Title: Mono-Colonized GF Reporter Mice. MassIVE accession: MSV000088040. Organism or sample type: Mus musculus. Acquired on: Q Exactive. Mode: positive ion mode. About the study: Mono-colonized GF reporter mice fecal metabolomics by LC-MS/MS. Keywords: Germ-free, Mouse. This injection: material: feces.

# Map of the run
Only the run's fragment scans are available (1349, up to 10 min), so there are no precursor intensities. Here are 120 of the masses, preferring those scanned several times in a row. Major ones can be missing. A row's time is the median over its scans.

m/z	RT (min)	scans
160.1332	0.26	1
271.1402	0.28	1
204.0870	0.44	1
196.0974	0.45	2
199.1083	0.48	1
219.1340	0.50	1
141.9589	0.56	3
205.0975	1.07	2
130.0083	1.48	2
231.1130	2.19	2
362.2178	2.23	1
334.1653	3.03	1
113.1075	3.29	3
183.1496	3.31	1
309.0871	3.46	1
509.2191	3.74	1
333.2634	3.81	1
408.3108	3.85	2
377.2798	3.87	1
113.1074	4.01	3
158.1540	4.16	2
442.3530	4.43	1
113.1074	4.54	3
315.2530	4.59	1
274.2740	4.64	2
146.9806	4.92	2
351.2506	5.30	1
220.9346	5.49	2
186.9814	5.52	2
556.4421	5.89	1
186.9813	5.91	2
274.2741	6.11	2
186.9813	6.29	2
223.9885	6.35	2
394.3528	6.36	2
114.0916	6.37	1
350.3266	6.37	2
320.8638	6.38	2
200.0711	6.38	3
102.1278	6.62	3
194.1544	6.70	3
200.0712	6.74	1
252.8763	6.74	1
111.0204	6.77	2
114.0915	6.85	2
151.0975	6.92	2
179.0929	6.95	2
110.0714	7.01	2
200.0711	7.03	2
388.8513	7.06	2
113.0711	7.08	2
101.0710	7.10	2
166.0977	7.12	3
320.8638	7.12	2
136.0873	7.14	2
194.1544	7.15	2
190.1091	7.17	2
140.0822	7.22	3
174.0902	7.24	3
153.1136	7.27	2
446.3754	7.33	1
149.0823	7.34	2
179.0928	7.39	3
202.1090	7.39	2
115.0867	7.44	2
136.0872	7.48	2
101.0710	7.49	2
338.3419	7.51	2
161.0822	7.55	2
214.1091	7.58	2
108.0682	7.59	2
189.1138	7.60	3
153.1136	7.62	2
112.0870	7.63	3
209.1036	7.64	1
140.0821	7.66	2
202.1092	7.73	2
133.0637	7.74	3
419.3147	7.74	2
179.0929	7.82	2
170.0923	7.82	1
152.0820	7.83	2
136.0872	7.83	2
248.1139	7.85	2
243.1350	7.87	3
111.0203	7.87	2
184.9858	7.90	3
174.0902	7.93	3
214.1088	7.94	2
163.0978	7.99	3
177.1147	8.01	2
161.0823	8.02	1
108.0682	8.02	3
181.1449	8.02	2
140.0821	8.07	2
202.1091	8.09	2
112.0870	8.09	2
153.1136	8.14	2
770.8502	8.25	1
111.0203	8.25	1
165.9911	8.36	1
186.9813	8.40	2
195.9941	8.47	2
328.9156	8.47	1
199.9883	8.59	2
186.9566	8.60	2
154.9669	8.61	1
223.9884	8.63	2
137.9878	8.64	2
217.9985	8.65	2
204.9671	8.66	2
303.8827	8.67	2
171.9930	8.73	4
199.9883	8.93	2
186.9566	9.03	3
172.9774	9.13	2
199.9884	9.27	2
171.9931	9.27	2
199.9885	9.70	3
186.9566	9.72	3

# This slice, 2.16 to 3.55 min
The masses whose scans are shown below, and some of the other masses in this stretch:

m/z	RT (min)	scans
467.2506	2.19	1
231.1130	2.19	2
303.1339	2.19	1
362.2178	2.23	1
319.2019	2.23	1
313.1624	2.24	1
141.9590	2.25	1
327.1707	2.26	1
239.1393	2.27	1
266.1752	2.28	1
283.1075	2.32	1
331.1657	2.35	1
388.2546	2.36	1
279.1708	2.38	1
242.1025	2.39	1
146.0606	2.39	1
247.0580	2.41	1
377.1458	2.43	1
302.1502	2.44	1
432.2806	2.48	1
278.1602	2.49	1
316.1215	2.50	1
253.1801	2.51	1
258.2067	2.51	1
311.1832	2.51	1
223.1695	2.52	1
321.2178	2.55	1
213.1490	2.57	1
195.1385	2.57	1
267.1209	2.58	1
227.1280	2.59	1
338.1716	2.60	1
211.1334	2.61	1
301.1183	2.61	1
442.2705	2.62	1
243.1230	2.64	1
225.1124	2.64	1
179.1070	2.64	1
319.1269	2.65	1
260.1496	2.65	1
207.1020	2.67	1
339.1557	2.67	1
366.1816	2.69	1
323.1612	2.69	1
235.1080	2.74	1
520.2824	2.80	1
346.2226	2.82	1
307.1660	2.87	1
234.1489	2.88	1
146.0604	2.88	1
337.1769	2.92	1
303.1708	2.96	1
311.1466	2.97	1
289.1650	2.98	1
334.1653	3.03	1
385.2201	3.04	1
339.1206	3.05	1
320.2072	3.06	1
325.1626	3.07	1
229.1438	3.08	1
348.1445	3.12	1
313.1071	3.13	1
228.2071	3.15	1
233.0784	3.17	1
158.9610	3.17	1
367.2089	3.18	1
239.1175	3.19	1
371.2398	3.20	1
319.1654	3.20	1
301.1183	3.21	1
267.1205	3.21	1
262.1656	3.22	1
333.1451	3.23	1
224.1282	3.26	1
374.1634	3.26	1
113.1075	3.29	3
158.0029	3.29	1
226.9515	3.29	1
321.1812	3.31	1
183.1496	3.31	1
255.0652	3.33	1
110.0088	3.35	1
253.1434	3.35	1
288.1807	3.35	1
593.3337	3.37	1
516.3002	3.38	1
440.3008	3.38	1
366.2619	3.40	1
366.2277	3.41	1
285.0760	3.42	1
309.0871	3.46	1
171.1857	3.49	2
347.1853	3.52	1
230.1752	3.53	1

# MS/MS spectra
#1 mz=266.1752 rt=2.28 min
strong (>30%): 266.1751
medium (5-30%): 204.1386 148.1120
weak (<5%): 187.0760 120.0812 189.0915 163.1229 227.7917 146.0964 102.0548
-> Composition C15H24NO3+; not identified further. Confidence 0.90.
Peak formulas, by exact mass:
- 102.0548: C4H8NO2+
- 120.0812: C8H10N+
- 146.0964: C10H12N+
- 148.1120: C10H14N+
- 189.0915: C12H13O2+
- 204.1386: C13H18NO+ loss of C2H6O2
- 266.1751: C15H24NO3+ (precursor)

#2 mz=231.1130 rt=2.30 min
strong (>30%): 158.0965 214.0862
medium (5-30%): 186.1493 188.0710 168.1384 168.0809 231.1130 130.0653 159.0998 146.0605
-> Formula C13H14N2O2, ion [M+H]+. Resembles Tetrahydroharman-3-carboxylic acid (CC1NC(C(=O)O)Cc2c1[nH]c1ccccc21) but not peak for peak; possibly an isomer. Class: Harmala alkaloids.
Peak formulas, by exact mass:
- 130.0653: C9H8N+
- 146.0605: C9H8NO+ loss of C4H7NO
- 158.0965: C11H12N+ loss of C2H3NO2
- 168.0809: C12H10N+ loss of CH5NO2
- 188.0710: C11H10NO2+ loss of C2H5N
- 214.0862: C13H12NO2+ loss of NH3
- 231.1130: C13H15N2O2+ (precursor)

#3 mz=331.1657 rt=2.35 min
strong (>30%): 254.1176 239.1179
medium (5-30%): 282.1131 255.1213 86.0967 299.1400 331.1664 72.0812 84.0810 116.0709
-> Formula C18H22N2O4 ([M+H]+), rings plus double bonds: 9. No structure assigned.
Peak formulas, by exact mass:
- 72.0812: C4H10N+
- 84.0810: C5H10N+
- 86.0967: C5H12N+
- 116.0709: C5H10NO2+
- 239.1179: C15H15N2O+ loss of C3H8O3
- 254.1176: C16H16NO2+ loss of C2H7NO2
- 282.1131: C17H16NO3+
- 299.1400: C17H19N2O3+ loss of CH4O
- 331.1664: C18H23N2O4+ (precursor)

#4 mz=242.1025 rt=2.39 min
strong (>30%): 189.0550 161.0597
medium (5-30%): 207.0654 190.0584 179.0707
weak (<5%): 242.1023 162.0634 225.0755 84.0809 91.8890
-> Composition C11H16NO5+; not identified further. Confidence 1.00.
Peak formulas, by exact mass:
- 161.0597: C10H9O2+
- 179.0707: C10H11O3+ loss of CH5NO2
- 189.0550: C11H9O3+ loss of 2 H2O + NH3
- 207.0654: C11H11O4+ loss of H2O + NH3
- 242.1023: C11H16NO5+ (precursor)

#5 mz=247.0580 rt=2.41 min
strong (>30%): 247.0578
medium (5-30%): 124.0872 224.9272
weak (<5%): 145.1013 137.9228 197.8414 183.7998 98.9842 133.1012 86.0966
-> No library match. Formula: undetermined. Small ions: 124.0872 C6H10N3+, 86.0966 C5H12N+. Possible markers: 86.0966 (leucine or isoleucine immonium).

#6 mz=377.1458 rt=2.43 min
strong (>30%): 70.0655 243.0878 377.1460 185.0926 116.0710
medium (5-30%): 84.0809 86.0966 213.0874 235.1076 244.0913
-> Likely formula C17H20N4O6 ([M+H]+, ion C17H21N4O6+). Confidence 0.78.
Chance of each structure for C17H20N4O6 [M+H]+:
- Riboflavin, Cc1cc2nc3c(=O)[nH]c(=O)nc-3n(CC(O)C(O)C(O)CO)c2cc1C, p=0.36
- something else, p=0.64
Peak formulas, by exact mass:
- 70.0655: C4H8N+
- 84.0809: C5H10N+
- 86.0966: C5H12N+
- 116.0710: C5H10NO2+
- 185.0926: C8H13N2O3+
- 213.0874: C9H13N2O4+
- 235.1076: C12H15N2O3+
- 243.0878: C12H11N4O2+
- 377.1460: C17H21N4O6+ (precursor)

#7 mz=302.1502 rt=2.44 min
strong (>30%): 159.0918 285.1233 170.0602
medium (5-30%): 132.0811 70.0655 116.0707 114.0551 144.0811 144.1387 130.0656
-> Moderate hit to trp-pro, NC(Cc1c[nH]c2ccccc12)C(=O)N1CCCC1C(=O)O; C16H19N3O3 as [M+H]+. The formula is firmer than the structure. Class: Organic acids and derivatives > Carboxylic acids and derivatives.
Peak formulas, by exact mass:
- 132.0811: C9H10N+
- 144.0811: C10H10N+
- 159.0918: C10H11N2+
- 170.0602: C11H8NO+
- 285.1233: C16H17N2O3+ loss of NH3

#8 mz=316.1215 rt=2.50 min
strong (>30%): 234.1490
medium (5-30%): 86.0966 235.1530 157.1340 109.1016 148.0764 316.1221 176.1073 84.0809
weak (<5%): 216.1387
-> Ion formula probably C14H22NO5S+. Confidence 0.58.
Peak formulas, by exact mass:
- 84.0809: C5H10N+
- 86.0966: C5H12N+
- 109.1016: C8H13+
- 148.0764: C9H10NO+
- 176.1073: C11H14NO+
- 216.1387: C14H18NO+
- 234.1490: C14H20NO2+ loss of H2O3S
- 316.1221: C14H22NO5S+ (precursor)

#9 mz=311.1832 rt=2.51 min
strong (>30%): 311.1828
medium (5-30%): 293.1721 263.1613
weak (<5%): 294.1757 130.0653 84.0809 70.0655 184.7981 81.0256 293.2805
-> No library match. Formula: undetermined. Neutral losses: H2O to 293.1721. Small ions: 130.0653 C9H8N+, 84.0809 C5H10N+, 70.0655 C4H8N+.

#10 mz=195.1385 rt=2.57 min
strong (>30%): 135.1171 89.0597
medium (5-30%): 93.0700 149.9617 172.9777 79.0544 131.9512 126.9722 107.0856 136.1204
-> Likely formula C12H18O2 ([M+H]+, ion C12H19O2+). Confidence 0.75.
Peak formulas, by exact mass:
- 79.0544: C6H7+
- 93.0700: C7H9+
- 107.0856: C8H11+ loss of C4H8O2
- 135.1171: C10H15+ loss of C2H4O2

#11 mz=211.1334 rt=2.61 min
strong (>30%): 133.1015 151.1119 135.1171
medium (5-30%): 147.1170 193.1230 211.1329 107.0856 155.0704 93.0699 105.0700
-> Level 3: C12H18O3 | [M+H]+ | Jasmonic acid or isomer | CCC=CCC1C(=O)CCC1CC(=O)O. Class: Lipids and lipid-like molecules / Fatty Acyls.
Peak formulas, by exact mass:
- 93.0699: C7H9+
- 105.0700: C8H9+
- 107.0856: C8H11+
- 133.1015: C10H13+ loss of C2H6O3
- 147.1170: C11H15+ loss of CH2O2 + H2O
- 151.1119: C10H15O+ loss of C2H4O2
- 155.0704: C8H11O3+ loss of C4H8
- 193.1230: C12H17O2+ loss of H2O
- 211.1329: C12H19O3+ (precursor)

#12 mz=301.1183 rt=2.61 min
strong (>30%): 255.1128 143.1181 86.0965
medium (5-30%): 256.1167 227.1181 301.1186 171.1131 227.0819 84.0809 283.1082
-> Likely formula C16H16N2O4 ([M+H]+, ion C16H17N2O4+).

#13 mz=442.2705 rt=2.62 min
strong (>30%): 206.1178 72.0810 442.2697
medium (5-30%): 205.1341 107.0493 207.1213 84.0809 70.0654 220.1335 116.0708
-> Likely formula C25H35N3O4 ([M+H]+, ion C25H36N3O4+). Confidence 0.94. Likely class: Phenols.
Chance of each structure for C25H35N3O4 [M+H]+:
- NCCCCN(CCCNC(=O)CCc1ccc(O)cc1)C(=O)CCc1ccc(O)cc1 (in silico), p=0.17
- O=C(CCc1ccc(O)cc1)NCCCCNCCCNC(=O)CCc1ccc(O)cc1 (in silico), p=0.03
- something else, p=0.80
Peak formulas, by exact mass:
- 70.0654: C4H8N+
- 72.0810: C4H10N+
- 84.0809: C5H10N+
- 107.0493: C7H7O+
- 116.0708: C5H10NO2+
- 205.1341: C12H17N2O+
- 206.1178: C12H16NO2+
- 220.1335: C13H18NO2+
- 442.2697: C25H36N3O4+ (precursor)

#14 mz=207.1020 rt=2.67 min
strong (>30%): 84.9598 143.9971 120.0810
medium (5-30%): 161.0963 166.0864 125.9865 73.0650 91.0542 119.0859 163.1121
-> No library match. Formula: undetermined. Neutral losses: CO2 to 163.1121, CH2O2 to 161.0963. Small ions: 163.1121 C11H15O+, 119.0859 C9H11+, 91.0542 C7H7+, 73.0650 C4H9O+. Possible markers: 91.0542 (benzyl or tropylium).

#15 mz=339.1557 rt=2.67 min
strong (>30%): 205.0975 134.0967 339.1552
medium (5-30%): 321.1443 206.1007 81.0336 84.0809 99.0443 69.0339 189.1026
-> Likely formula C16H22N2O6 ([M+H]+, ion C16H23N2O6+). Confidence 0.79.
Chance of each structure for C16H22N2O6 [M+H]+:
- Cc1cc2c(cc1C)n(CC(O)C(O)C(O)CO)c(=O)c(=O)n2C (in silico), p=0.17
- something else, p=0.83
Peak formulas, by exact mass:
- 69.0339: C4H5O+
- 81.0336: C5H5O+
- 84.0809: C5H10N+
- 99.0443: C5H7O2+
- 134.0967: C9H12N+
- 189.1026: C11H13N2O+
- 205.0975: C11H13N2O2+
- 321.1443: C16H21N2O5+ loss of H2O
- 339.1552: C16H23N2O6+ (precursor)

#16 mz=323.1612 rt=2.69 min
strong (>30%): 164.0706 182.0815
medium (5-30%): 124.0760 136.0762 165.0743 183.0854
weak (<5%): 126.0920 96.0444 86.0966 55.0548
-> Ion formula probably C16H23N2O5+. Confidence 0.51.
Peak formulas, by exact mass:
- 124.0760: C7H10NO+
- 136.0762: C8H10NO+
- 164.0706: C9H10NO2+
- 182.0815: C9H12NO3+

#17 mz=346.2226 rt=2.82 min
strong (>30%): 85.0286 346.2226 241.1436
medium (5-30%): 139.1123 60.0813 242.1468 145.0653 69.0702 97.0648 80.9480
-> [M+H]+ of CAR 10:1;O2, C17H31NO6 (rule-based lipid annotation).
Peak formulas, by exact mass:
- 60.0813: C3H10N+
- 69.0702: C5H9+
- 85.0286: C4H5O2+
- 97.0648: C6H9O+
- 139.1123: C9H15O+
- 145.0653: C10H9O+
- 241.1436: C13H21O4+
- 346.2226: C17H32NO6+ (precursor)

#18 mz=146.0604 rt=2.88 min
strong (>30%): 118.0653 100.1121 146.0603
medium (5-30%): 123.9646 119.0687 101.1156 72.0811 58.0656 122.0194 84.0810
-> Composition C9H8NO+; not identified further. Confidence 1.00. Likely class: Indoles and derivatives.
Peak formulas, by exact mass:
- 118.0653: C8H8N+ loss of CO
- 146.0603: C9H8NO+ (precursor)

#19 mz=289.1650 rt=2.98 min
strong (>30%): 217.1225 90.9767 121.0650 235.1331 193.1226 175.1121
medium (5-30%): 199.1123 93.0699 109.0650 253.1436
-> Likely formula C14H24O6 ([M+H]+, ion C14H25O6+). Confidence 0.97.
Chance of each structure for C14H24O6 [M+H]+:
- 3,10-dihydroxy-4,9-dimethyldodec-6-enedioic acid, CC(CC=CCC(C)C(O)CC(=O)O)C(O)CC(=O)O, p=0.30
- something else, p=0.70
Peak formulas, by exact mass:
- 93.0699: C7H9+
- 109.0650: C7H9O+
- 121.0650: C8H9O+
- 175.1121: C12H15O+
- 193.1226: C12H17O2+
- 199.1123: C14H15O+
- 217.1225: C14H17O2+
- 235.1331: C14H19O3+ loss of 3 H2O
- 253.1436: C14H21O4+ loss of 2 H2O

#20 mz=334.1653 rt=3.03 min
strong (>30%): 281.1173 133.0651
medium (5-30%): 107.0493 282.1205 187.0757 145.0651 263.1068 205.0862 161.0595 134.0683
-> Likely formula C18H20O5 ([M+NH4]+, ion C18H24NO5+). Confidence 0.98.
Peak formulas, by exact mass:
- 107.0493: C7H7O+
- 133.0651: C9H9O+
- 145.0651: C10H9O+
- 161.0595: C10H9O2+
- 187.0757: C12H11O2+
- 205.0862: C12H13O3+
- 263.1068: C18H15O2+
- 281.1173: C18H17O3+ loss of 2 H2O + NH3

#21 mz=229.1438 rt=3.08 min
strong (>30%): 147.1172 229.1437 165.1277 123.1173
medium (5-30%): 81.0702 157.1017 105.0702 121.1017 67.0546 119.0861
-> [M+H]+ of C12H20O4. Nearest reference: FA 12:2;O2; the fit is partial. Compound class: fatty acid.
Peak formulas, by exact mass:
- 67.0546: C5H7+
- 81.0702: C6H9+
- 105.0702: C8H9+
- 119.0861: C9H11+
- 121.1017: C9H13+
- 123.1173: C9H15+
- 147.1172: C11H15+
- 157.1017: C12H13+
- 165.1277: C11H17O+ loss of CH2O2 + H2O
- 229.1437: C12H21O4+ (precursor)

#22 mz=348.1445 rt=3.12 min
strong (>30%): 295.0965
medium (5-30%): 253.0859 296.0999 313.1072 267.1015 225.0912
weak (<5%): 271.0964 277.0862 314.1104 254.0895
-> Likely formula C18H18O6 ([M+NH4]+, ion C18H22NO6+). Confidence 0.95.
Chance of each structure for C18H18O6 [M+NH4]+:
- O=C(O)CCc1ccc(Oc2cc(CCC(=O)O)ccc2O)cc1, p=0.09
- O=C(O)CCc1ccc(O)c(-c2cc(CCC(=O)O)ccc2O)c1, p=0.08
- O=C(O)CC(c1cccc(O)c1)C(CC(=O)O)c1cccc(O)c1 (in silico), p=0.03
- something else, p=0.80
Peak formulas, by exact mass:
- 225.0912: C15H13O2+
- 253.0859: C16H13O3+
- 267.1015: C17H15O3+
- 295.0965: C18H15O4+ loss of 2 H2O + NH3
- 313.1072: C18H17O5+ loss of H2O + NH3

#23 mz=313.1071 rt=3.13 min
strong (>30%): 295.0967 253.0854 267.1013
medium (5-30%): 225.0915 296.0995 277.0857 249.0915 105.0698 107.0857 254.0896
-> Comes out with scan 22, and the two masses fit one molecule, C18H18O6, as [M+NH4]+ there and [M+H-H2O]+ here. So this ion is probably C18H17O5+.
Peak formulas, by exact mass:
- 105.0698: C8H9+
- 107.0857: C8H11+
- 225.0915: C15H13O2+ loss of C3H4O3
- 249.0915: C17H13O2+ loss of CH2O2 + H2O
- 253.0854: C16H13O3+ loss of C2H4O2
- 267.1013: C17H15O3+ loss of CH2O2
- 277.0857: C18H13O3+ loss of 2 H2O
- 295.0967: C18H15O4+ loss of H2O

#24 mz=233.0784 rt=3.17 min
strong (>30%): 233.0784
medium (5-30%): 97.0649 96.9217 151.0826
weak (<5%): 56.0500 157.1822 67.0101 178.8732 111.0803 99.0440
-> Composition C11H14NaO4+; not identified further. This ion alone may not settle the call.

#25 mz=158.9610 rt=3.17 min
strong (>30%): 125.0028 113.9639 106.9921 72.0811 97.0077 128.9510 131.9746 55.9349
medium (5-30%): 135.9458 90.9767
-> Likely inorganic or metal-containing ion. Confidence 0.80.

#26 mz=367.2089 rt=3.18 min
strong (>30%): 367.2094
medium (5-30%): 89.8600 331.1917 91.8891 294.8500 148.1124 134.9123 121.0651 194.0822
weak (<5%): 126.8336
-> Composition C18H32NaO6+; not identified further. This ion alone may not settle the call.

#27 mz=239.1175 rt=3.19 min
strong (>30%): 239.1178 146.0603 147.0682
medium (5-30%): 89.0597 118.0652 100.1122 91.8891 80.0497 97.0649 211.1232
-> Likely formula C15H14N2O ([M+H]+, ion C15H15N2O+). This scan alone may not settle the call. Confidence 0.85.
Chance of each structure for C15H14N2O [M+H]+:
- 1-methyl-3-(pyridin-4-ylmethyl)-3H-indol-2-one, CN1C(=O)C(Cc2ccncc2)c2ccccc21, p=0.09
- 1-methyl-3-(pyridin-3-ylmethyl)-3H-indol-2-one, CN1C(=O)C(Cc2cccnc2)c2ccccc21, p=0.03
- something else, p=0.88
Peak formulas, by exact mass:
- 80.0497: C5H6N+
- 97.0649: C6H9O+
- 118.0652: C8H8N+
- 146.0603: C9H8NO+ loss of C6H7N
- 147.0682: C9H9NO+•
- 211.1232: C14H15N2+ loss of CO
- 239.1178: C15H15N2O+ (precursor)

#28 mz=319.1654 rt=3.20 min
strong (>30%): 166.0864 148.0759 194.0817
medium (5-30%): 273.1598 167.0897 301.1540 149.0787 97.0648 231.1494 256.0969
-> Likely formula C17H22N2O4 ([M+H]+, ion C17H23N2O4+). Confidence 0.95.
Peak formulas, by exact mass:
- 97.0648: C6H9O+
- 148.0759: C9H10NO+
- 166.0864: C9H12NO2+
- 194.0817: C10H12NO3+
- 231.1494: C14H19N2O+ loss of C3H4O3
- 256.0969: C15H14NO3+
- 273.1598: C16H21N2O2+ loss of CH2O2
- 301.1540: C17H21N2O3+ loss of H2O

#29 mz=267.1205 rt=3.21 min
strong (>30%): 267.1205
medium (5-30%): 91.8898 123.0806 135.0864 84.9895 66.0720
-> Composition C12H20NaO5+; not identified further. This ion alone may not settle the call.

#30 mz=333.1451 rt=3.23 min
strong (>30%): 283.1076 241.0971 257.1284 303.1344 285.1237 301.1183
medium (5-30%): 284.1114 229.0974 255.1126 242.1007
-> Ion formula probably C17H21N2O5+. Confidence 0.50.
Peak formulas, by exact mass:
- 229.0974: C13H13N2O2+
- 241.0971: C14H13N2O2+ loss of C3H8O3
- 255.1126: C15H15N2O2+ loss of C2H6O3
- 257.1284: C15H17N2O2+ loss of C2H4O3
- 283.1076: C16H15N2O3+
- 285.1237: C16H17N2O3+ loss of CH4O2
- 301.1183: C16H17N2O4+ loss of CH4O
- 303.1344: C16H19N2O4+ loss of CH2O

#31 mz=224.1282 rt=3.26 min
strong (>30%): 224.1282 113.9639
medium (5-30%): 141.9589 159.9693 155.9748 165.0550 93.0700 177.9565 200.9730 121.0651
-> Ion formula probably C12H18NO3+. This ion alone may not settle the call. Some main peaks are unassigned, so the spectrum may be mixed.

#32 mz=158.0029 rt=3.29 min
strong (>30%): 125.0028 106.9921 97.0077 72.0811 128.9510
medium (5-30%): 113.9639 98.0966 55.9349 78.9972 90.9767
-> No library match. Formula: undetermined.

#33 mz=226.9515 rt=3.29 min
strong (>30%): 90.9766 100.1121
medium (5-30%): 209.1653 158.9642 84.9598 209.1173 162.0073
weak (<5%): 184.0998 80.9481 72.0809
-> Likely salt cluster ion. Confidence 0.80.

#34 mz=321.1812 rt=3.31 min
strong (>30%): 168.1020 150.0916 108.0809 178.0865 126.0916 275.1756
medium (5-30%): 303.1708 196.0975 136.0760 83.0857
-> Likely formula C17H24N2O4 ([M+H]+, ion C17H25N2O4+). Confidence 0.92.
Peak formulas, by exact mass:
- 83.0857: C6H11+
- 108.0809: C7H10N+
- 126.0916: C7H12NO+
- 136.0760: C8H10NO+
- 150.0916: C9H12NO+
- 168.1020: C9H14NO2+
- 178.0865: C10H12NO2+
- 196.0975: C10H14NO3+
- 275.1756: C16H23N2O2+ loss of CH2O2
- 303.1708: C17H23N2O3+ loss of H2O

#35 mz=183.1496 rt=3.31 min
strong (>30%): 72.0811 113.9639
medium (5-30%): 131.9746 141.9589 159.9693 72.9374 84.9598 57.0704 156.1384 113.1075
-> Likely formula C10H18N2O ([M+H]+, ion C10H19N2O+). Some main peaks are unassigned, so the spectrum may be mixed.

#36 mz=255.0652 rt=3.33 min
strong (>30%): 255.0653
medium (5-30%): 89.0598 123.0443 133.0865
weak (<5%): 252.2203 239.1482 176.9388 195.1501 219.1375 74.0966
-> Composition C15H11O4+; not identified further. This scan alone may not settle the call.

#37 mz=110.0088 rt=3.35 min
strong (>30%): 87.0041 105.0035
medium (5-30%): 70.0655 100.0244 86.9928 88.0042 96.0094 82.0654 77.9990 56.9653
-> Reads as magnesium adduct ion (MgC3H4NO2+). Confidence 0.94.

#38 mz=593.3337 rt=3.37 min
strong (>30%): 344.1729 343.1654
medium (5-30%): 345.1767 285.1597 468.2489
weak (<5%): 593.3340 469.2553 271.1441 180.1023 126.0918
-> Likely formula C33H44N4O6 ([M+H]+, ion C33H45N4O6+). Confidence 0.74. Likely class: Tetrapyrroles and derivatives.
Chance of each structure for C33H44N4O6 [M+H]+:
- CCC1=C(C)C(Cc2[nH]c(C=C3N=C(CC4NC(=O)C(C)C4CC)C(C)=C3CCC(=O)O)c(CCC(=O)O)c2C)NC1=O (in silico), p=0.16
- something else, p=0.84
Peak formulas, by exact mass:
- 285.1597: C17H21N2O2+
- 343.1654: C19H23N2O4+
- 344.1729: C19H24N2O4+•
- 468.2489: C26H34N3O5+
- 593.3340: C33H45N4O6+ (precursor)

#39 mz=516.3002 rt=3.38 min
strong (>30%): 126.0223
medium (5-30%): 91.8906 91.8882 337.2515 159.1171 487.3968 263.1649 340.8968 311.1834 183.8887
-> Ion formula probably C26H46NO7S+. Confidence 0.83. Likely class: Steroids and steroid derivatives.
Chance of each structure for C26H45NO7S [M+H]+:
- taurohyocholic acid, CC(CCC(=O)NCCS(=O)(=O)O)C1CCC2C3C(O)C(O)C4CC(O)CCC4(C)C3CCC12C, p=0.13
- CC(CCC(=O)NCCS(=O)(=O)O)C1CCC2C3CC(O)C4CC(O)CCC4(C)C3CC(O)C12C, p=0.09
- CC(CCC(=O)NCCS(=O)(=O)O)C1CCC2C3(O)CCC4CC(O)CCC4(C)C3CC(O)C12C, p=0.06
- something else, p=0.72
Peak formulas, by exact mass:
- 126.0223: C2H8NO3S+
- 159.1171: C12H15+
- 263.1649: C16H23O3+

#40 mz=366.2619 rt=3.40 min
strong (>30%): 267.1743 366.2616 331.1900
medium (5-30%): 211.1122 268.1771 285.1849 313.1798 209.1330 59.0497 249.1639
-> Composition C19H37NNaO4+; not identified further. This ion alone may not settle the call.

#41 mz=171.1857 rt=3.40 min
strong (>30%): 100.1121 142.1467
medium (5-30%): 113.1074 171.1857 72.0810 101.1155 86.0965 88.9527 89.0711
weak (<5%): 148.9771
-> Likely formula C10H22N2 ([M+H]+, ion C10H23N2+). Confidence 0.89.
Chance of each structure for C10H22N2 [M+H]+:
- N,N,N',N'-tetraethylethene-1,2-diamine, CCN(C=CN(CC)CC)CC, p=0.17
- something else, p=0.83
Peak formulas, by exact mass:
- 72.0810: C4H10N+ loss of C6H13N
- 86.0965: C5H12N+ loss of C5H11N
- 100.1121: C6H14N+ loss of C4H9N
- 113.1074: C6H13N2+ loss of C4H10
- 171.1857: C10H23N2+ (precursor)

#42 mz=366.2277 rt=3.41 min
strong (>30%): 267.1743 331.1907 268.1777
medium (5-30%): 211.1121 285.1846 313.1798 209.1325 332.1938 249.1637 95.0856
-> Likely formula C20H28O5 ([M+NH4]+, ion C20H32NO5+). Confidence 0.93. Likely class: Prenol lipids.
Peak formulas, by exact mass:
- 95.0856: C7H11+
- 249.1637: C19H21+
- 267.1743: C19H23O+
- 285.1846: C19H25O2+
- 313.1798: C20H25O3+ loss of 2 H2O + NH3
- 331.1907: C20H27O4+ loss of H2O + NH3

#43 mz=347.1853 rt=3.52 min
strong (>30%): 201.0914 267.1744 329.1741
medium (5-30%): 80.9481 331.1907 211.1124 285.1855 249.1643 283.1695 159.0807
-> Composition C20H27O5+; not identified further. Confidence 1.00.
Peak formulas, by exact mass:
- 159.0807: C11H11O+
- 201.0914: C13H13O2+
- 211.1124: C15H15O+
- 249.1643: C19H21+
- 267.1744: C19H23O+ loss of CH4O4
- 283.1695: C19H23O2+ loss of CH2O2 + H2O
- 285.1855: C19H25O2+ loss of CH2O3
- 329.1741: C20H25O4+ loss of H2O

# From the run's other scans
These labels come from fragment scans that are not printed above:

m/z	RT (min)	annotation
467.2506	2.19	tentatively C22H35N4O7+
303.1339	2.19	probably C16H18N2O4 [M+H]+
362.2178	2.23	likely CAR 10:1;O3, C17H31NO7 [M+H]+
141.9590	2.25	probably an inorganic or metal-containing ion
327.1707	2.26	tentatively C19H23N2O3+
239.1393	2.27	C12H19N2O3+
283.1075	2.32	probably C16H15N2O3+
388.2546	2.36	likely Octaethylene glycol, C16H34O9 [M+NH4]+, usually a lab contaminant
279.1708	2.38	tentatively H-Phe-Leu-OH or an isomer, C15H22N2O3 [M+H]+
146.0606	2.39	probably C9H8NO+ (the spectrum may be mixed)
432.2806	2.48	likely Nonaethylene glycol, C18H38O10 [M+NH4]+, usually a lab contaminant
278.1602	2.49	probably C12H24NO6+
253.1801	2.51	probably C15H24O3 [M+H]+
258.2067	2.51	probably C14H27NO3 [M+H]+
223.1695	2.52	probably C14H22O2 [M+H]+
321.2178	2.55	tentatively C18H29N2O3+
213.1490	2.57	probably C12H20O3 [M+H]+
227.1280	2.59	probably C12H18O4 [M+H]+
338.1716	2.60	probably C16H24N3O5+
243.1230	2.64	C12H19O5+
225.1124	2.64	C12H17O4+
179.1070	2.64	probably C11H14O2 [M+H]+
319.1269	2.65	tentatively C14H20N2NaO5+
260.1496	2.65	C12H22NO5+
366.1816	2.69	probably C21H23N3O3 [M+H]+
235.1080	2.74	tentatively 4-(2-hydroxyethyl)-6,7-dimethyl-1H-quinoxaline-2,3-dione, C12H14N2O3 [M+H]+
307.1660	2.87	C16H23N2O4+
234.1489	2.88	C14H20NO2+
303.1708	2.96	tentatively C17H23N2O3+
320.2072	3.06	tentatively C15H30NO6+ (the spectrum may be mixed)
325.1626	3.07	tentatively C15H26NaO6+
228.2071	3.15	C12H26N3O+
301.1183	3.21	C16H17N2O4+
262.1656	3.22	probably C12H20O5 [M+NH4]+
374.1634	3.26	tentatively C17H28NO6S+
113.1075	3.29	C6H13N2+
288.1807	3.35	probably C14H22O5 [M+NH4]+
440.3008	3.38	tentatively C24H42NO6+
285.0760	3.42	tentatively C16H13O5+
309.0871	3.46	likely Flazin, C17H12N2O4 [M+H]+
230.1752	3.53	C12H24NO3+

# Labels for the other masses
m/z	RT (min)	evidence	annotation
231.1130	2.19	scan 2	tentatively Tetrahydroharman-3-carboxylic acid or an isomer, C13H14N2O2 [M+H]+
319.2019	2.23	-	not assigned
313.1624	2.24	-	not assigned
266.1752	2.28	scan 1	C15H24NO3+
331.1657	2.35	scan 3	probably C18H22N2O4 [M+H]+
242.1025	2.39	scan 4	C11H16NO5+
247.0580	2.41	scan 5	not assigned
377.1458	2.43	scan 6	probably C17H20N4O6 [M+H]+
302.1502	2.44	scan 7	tentatively trp-pro or an isomer, C16H19N3O3 [M+H]+
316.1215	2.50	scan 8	tentatively C14H22NO5S+
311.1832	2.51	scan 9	not assigned
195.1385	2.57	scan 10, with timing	probably [M+H-H2O]+ of the molecule that gives 213.1490 (C12H20O3)
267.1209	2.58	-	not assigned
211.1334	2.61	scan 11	tentatively Jasmonic acid or an isomer, C12H18O3 [M+H]+
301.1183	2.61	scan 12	probably C16H16N2O4 [M+H]+
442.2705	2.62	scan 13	probably C25H35N3O4 [M+H]+
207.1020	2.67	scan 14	not assigned
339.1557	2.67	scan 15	probably C16H22N2O6 [M+H]+
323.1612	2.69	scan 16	tentatively C16H23N2O5+
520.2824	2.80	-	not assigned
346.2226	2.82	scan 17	CAR 10:1;O2, C17H31NO6 [M+H]+
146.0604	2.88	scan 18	C9H8NO+
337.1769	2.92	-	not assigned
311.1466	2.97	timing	probably [M+Na]+ of the molecule that gives 289.1650 (C14H24O6)
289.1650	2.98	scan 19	probably C14H24O6 [M+H]+
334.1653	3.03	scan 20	probably C18H20O5 [M+NH4]+
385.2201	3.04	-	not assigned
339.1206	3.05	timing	probably [M+Na]+ of the molecule that gives 334.1653 (C18H20O5)
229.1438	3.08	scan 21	tentatively FA 12:2;O2 or an isomer, C12H20O4 [M+H]+
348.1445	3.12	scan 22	probably C18H18O6 [M+NH4]+
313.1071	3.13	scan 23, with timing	probably [M+H-H2O]+ of the molecule that gives 348.1445 (C18H18O6)
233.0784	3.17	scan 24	probably C11H14NaO4+
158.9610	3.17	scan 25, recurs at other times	probably an inorganic or metal-containing ion (perhaps background, or a peak's tail)
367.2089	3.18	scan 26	probably C18H32NaO6+
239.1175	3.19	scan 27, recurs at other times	probably C15H14N2O [M+H]+ (perhaps background, or a peak's tail)
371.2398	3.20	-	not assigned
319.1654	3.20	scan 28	probably C17H22N2O4 [M+H]+
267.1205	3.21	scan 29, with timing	probably [M+Na]+ of the molecule that gives 262.1656 (C12H20O5)
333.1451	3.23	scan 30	tentatively C17H21N2O5+
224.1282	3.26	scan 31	tentatively C12H18NO3+ (the spectrum may be mixed)
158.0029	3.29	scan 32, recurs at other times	not assigned (perhaps background, or a peak's tail)
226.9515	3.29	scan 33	probably a salt cluster ion
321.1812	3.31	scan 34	probably C17H24N2O4 [M+H]+
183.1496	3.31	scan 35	probably C10H18N2O [M+H]+ (the spectrum may be mixed)
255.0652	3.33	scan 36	probably C15H11O4+
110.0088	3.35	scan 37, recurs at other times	probably a magnesium adduct ion (perhaps background, or a peak's tail)
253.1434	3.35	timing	probably [M+H-H2O]+ of the molecule that gives 288.1807 (C14H22O5)
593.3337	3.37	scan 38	probably C33H44N4O6 [M+H]+
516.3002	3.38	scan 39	tentatively C26H46NO7S+
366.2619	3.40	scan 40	probably C19H37NNaO4+
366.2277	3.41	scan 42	probably C20H28O5 [M+NH4]+
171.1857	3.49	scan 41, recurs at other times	probably C10H22N2 [M+H]+ (perhaps background, or a peak's tail)
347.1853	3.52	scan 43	C20H27O5+

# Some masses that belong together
- At 2.57 min, 2 masses probably come from one molecule, C12H20O3: 213.1490 [M+H]+ and 195.1385 [M+H-H2O]+.
- At 2.98 min, 2 masses probably come from one molecule, C14H24O6: 289.1650 [M+H]+ and 311.1466 [M+Na]+.
- At 3.03 min, 2 masses probably come from one molecule, C18H20O5: 334.1653 [M+NH4]+ and 339.1206 [M+Na]+.
- At 3.12 min, 2 masses probably come from one molecule, C18H18O6: 348.1445 [M+NH4]+ and 313.1071 [M+H-H2O]+.
- At 3.22 min, 2 masses probably come from one molecule, C12H20O5: 262.1656 [M+NH4]+ and 267.1205 [M+Na]+.
- At 3.35 min, 2 masses probably come from one molecule, C14H22O5: 288.1807 [M+NH4]+ and 253.1434 [M+H-H2O]+.